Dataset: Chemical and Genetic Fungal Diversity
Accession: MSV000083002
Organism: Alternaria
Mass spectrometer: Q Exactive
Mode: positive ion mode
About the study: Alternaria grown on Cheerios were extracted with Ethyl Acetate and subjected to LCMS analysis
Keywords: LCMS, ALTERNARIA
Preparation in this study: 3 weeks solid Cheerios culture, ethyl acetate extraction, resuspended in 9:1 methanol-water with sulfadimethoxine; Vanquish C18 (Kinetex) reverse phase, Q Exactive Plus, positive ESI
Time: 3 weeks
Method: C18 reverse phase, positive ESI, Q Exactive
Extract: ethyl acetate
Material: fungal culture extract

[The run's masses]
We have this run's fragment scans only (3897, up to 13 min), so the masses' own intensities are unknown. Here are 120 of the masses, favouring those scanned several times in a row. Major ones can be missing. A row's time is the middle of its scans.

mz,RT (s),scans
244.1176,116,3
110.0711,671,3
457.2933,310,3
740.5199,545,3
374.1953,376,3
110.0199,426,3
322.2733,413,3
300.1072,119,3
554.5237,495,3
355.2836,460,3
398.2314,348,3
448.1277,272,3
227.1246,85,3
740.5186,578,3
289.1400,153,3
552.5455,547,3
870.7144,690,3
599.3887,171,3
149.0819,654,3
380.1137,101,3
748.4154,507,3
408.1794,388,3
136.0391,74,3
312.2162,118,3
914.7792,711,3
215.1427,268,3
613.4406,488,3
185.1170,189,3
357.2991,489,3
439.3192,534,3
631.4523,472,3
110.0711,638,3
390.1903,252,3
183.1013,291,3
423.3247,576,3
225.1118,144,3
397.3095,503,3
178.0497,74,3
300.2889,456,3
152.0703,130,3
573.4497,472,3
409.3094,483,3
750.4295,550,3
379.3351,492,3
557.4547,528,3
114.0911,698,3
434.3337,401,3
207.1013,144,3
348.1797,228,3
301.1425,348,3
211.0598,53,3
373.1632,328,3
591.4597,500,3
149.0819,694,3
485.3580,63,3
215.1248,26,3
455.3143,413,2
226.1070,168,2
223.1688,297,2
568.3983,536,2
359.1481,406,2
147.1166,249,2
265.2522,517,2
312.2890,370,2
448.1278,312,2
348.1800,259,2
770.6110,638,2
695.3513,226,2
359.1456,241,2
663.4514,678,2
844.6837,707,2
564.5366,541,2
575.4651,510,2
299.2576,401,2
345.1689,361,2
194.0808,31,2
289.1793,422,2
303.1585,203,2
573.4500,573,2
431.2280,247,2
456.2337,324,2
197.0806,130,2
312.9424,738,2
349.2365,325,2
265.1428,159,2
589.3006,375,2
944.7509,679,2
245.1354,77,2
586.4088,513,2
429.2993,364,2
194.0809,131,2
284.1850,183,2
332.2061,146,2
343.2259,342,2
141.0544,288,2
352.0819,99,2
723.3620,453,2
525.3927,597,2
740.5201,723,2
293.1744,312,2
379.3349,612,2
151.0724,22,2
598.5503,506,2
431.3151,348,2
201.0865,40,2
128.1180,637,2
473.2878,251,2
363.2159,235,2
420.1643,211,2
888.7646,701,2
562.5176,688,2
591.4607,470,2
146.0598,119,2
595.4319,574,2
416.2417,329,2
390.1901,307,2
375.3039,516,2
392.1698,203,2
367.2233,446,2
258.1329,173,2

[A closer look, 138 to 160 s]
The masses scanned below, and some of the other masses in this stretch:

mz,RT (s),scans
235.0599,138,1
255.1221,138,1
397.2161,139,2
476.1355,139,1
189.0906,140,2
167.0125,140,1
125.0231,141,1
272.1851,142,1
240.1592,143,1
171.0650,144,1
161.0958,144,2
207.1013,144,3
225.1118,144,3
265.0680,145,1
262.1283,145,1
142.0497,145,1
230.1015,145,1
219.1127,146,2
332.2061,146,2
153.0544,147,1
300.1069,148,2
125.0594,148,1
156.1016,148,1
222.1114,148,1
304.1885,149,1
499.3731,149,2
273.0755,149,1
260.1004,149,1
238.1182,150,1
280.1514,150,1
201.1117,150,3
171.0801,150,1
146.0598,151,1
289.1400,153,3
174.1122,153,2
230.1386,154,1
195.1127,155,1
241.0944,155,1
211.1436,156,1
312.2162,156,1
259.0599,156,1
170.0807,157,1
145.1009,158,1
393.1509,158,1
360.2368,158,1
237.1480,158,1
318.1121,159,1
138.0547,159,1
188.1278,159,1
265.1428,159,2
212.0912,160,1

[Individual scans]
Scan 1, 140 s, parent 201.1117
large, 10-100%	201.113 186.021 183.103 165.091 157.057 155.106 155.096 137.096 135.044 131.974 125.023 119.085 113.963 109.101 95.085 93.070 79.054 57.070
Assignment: Fragments: 165.091 C10H13O2+, 155.106 C9H15O2+, 137.096 C9H13O+. Composition C10H17O4+; not identified further. Confidence 0.99.

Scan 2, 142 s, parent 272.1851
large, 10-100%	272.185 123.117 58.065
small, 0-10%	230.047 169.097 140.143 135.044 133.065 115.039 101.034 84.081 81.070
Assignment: C14H26NO4+; most likely C14H25NO4 as [M+H]+. No structure assigned. Confidence 0.95.
Candidates for C14H25NO4 [M+H]+, with the chance of each:
COC(=O)CCC(=O)OC1CC(C)(C)NC(C)(C)C1 0.25
CC1(C)CC(OC(=O)CCCC(=O)O)CC(C)(C)N1 0.23
CC(CC(=O)OC1CC(C)(C)NC(C)(C)C1)C(=O)O 0.04
other 0.48

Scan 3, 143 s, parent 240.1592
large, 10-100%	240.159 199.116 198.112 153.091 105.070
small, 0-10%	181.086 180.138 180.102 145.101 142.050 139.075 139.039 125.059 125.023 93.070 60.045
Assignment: Losses from the precursor: C3H6 to 198.112. Tentative composition C13H22NO3+. A better scan would help confirm this. Confidence 0.69.

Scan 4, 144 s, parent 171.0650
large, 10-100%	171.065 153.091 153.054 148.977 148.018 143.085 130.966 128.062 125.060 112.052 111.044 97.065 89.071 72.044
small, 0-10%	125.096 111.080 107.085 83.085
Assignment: Losses from the precursor: H2O to 153.054, CH2O2 to 125.060, C2H4O2 to 111.044, C2H2O3 to 97.065. C8H11O4+; most likely C8H10O4 as [M+H]+. No structure assigned.

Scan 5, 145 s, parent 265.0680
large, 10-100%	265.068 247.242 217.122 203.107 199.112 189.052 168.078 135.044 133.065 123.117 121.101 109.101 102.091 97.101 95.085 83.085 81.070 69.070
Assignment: C11H14NaO6+; most likely C11H14O6 as [M+Na]+. No structure assigned. A better scan would help confirm this. Confidence 0.87.

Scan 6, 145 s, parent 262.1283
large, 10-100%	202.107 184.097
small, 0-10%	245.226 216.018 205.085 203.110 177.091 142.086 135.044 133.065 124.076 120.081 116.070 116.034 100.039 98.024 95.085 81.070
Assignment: Peaks explained: 202.107 C9H16NO4+, 184.097 C9H14NO3+, 142.086 C7H12NO2+, 120.081 C8H10N+, 116.070 C5H10NO2+, 116.034 C4H6NO3+. C11H20NO6+; most likely C11H19NO6 as [M+H]+. No structure assigned. Confidence 0.97.
Candidates for C11H19NO6 [M+H]+, with the chance of each:
CC(=O)OCC(C)(C)C(O)C(=O)NCCC(=O)O (in silico) 0.12
CC(=O)OC(=O)CCNC(=O)C(O)C(C)(C)CO 0.05
other 0.83

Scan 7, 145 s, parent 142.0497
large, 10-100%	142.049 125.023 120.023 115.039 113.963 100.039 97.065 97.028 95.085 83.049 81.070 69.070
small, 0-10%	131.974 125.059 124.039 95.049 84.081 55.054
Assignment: Losses from the precursor: NH3 to 125.023, HCN to 115.039, C2H2O to 100.039, CH3NO to 97.028. Composition C6H8NO3+; not identified further. A better scan would help confirm this.

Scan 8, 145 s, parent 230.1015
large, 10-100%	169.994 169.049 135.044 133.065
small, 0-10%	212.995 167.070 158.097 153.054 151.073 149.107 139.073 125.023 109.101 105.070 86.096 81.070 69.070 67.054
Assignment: Composition C10H16NO5+; not identified further. A better scan would help confirm this. Much of the strong signal is not assigned to this ion.

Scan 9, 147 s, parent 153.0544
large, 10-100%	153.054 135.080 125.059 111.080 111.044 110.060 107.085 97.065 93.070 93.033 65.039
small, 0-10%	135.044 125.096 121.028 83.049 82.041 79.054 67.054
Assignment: Elutes with scan 4, and together they fit one molecule, C8H10O4, as [M+H]+ there and [M+H-H2O]+ here. So this ion is probably C8H9O3+.

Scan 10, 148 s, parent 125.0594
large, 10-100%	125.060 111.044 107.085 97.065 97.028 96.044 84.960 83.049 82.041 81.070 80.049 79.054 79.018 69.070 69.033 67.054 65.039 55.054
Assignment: Assigned ions: 97.065 C6H9O+, 97.028 C5H5O2+, 79.018 C5H3O+, 69.033 C4H5O+. Composition C7H9O2+; not identified further. Confidence 1.00.

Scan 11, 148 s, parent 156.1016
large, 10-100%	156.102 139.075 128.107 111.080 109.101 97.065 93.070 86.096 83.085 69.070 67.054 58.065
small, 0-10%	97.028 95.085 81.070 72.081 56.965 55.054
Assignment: C8H13NO2, [M+H]+: Bemegride or an isomer (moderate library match). CCC1(C)CC(=O)NC(=O)C1

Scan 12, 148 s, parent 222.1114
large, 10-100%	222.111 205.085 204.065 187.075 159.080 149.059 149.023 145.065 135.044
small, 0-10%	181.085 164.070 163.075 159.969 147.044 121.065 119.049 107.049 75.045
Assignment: Losses from the precursor: NH3 to 205.085, H2O + NH3 to 187.075. Tentative composition C12H16NO3+. Confidence 0.59.

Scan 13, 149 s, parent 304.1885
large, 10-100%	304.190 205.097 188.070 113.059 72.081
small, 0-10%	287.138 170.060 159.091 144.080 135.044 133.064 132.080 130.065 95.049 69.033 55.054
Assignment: Low-mass fragments fit 144.080 C10H10N+, 113.059 C6H9O2+, 72.081 C4H10N+.

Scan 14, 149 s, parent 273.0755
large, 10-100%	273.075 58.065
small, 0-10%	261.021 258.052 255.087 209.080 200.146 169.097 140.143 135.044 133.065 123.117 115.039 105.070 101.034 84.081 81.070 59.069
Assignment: C15H13O5+; most likely C15H12O5 as [M+H]+. No structure assigned.

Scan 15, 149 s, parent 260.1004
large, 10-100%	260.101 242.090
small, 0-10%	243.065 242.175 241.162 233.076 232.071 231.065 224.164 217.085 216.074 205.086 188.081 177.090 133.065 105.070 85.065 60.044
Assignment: Losses from the precursor: H2O to 242.090. Tentative composition C11H15N3NaO3+. This ion alone may not settle the call. Confidence 0.73.

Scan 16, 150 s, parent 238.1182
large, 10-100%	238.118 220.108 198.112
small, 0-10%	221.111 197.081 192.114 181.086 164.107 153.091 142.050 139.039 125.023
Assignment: Losses from the precursor: H2O to 220.108. Tentative composition C11H16N3O3+. A better scan would help confirm this. Confidence 0.76.

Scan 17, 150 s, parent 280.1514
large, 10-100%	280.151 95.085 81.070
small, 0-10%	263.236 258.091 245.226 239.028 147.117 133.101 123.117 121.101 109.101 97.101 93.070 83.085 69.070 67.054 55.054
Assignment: Tentative composition C13H23NNaO4+. This ion alone may not settle the call. Confidence 0.67.

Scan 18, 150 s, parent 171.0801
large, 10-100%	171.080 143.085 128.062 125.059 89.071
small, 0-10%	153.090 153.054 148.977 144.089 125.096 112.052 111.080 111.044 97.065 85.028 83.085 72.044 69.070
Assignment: Losses from the precursor: CO to 143.085. C12H11O+; most likely C12H10O as [M+H]+. No structure assigned.

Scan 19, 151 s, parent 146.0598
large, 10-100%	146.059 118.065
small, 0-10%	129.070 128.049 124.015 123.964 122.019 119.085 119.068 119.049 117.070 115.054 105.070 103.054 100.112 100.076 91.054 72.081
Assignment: Losses from the precursor: H2O to 128.049, HCN to 119.049, CO to 118.065, HNCO to 103.054. Composition C9H8NO+; not identified further.

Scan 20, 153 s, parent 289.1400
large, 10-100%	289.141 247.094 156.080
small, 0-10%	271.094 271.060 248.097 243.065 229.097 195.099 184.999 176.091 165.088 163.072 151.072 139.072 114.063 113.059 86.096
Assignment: Losses from the precursor: C3H6 to 247.094. Low-mass fragments fit 113.059 C6H9O2+, 86.096 C5H12N+.

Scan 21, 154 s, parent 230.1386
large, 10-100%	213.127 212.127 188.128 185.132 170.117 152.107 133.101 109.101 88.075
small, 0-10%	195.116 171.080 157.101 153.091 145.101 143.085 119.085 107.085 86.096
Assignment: Composition C11H20NO4+; not identified further. Confidence 1.00.

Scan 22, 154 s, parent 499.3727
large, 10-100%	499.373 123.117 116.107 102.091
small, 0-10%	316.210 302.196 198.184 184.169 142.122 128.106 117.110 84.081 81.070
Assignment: C27H51N2O6+; most likely C27H50N2O6 as [M+H]+. No structure assigned. Confidence 0.97.

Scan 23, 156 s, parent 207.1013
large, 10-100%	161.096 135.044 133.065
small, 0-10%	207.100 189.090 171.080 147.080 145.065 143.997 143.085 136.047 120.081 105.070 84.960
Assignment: Composition C12H15O3+; not identified further. Confidence 1.00.

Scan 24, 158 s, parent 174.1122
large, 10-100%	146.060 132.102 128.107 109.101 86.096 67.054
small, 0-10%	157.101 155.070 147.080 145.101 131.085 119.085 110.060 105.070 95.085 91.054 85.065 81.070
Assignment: Assigned product ions: 132.102 C6H14NO2+, 128.107 C7H14NO+, 86.096 C5H12N+. Tentative: N-acetyl-l-leucine (C8H15NO3, [M+H]+), CC(=O)NC(CC(C)C)C(=O)O, or a close isomer. The spectrum does not separate it from N-Acetyl-D-allo-isoleucine (CCC(C)C(N=C(C)O)C(=O)O).

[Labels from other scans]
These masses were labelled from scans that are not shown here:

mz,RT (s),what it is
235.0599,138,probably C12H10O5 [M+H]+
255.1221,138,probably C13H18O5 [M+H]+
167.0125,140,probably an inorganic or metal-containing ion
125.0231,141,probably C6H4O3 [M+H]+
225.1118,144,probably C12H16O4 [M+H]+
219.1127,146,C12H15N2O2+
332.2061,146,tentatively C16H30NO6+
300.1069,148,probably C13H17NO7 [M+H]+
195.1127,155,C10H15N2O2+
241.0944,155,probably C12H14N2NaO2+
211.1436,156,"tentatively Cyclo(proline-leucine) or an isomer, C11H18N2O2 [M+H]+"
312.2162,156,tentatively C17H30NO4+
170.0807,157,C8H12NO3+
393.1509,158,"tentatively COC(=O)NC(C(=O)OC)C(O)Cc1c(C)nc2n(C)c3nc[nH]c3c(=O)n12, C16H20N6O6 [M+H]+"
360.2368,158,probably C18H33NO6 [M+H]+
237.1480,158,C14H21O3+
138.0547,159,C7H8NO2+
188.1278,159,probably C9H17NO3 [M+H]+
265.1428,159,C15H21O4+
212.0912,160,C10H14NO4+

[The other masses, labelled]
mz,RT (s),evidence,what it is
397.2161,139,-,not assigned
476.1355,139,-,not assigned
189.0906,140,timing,probably [M+H-2H2O]+ of the molecule that gives 225.1118 (C12H16O4)
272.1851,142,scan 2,probably C14H25NO4 [M+H]+
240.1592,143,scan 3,tentatively C13H22NO3+
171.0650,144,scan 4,probably C8H10O4 [M+H]+
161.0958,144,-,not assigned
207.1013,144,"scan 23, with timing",probably [M+H-H2O]+ of the molecule that gives 225.1118 (C12H16O4)
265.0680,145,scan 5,probably C11H14O6 [M+Na]+
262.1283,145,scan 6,probably C11H19NO6 [M+H]+
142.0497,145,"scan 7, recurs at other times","probably C6H8NO3+ (perhaps background, or a peak's tail)"
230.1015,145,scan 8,probably C10H16NO5+ (the spectrum may be mixed)
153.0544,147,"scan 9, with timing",probably [M+H-H2O]+ of the molecule that gives 171.0650 (C8H10O4)
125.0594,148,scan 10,C7H9O2+
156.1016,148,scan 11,"tentatively Bemegride or an isomer, C8H13NO2 [M+H]+"
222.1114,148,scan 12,tentatively C12H16NO3+
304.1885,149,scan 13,not assigned
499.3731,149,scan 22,probably C27H50N2O6 [M+H]+
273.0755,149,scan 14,probably C15H12O5 [M+H]+
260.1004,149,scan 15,tentatively C11H15N3NaO3+
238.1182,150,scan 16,tentatively C11H16N3O3+
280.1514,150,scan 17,tentatively C13H23NNaO4+
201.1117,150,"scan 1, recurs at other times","C10H17O4+ (perhaps background, or a peak's tail)"
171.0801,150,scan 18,probably C12H10O [M+H]+
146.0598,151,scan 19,probably C9H8NO+
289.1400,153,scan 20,not assigned
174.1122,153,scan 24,"tentatively N-acetyl-l-leucine or an isomer, C8H15NO3 [M+H]+"
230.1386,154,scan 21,C11H20NO4+
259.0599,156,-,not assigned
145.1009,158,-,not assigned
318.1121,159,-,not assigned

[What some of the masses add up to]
- At 144 s, 2 masses probably come from one molecule, C8H10O4: 171.0650 [M+H]+ and 153.0544 [M+H-H2O]+.
- At 144 s, 3 masses probably come from one molecule, C12H16O4: 225.1118 [M+H]+, 207.1013 [M+H-H2O]+ and 189.0906 [M+H-2H2O]+.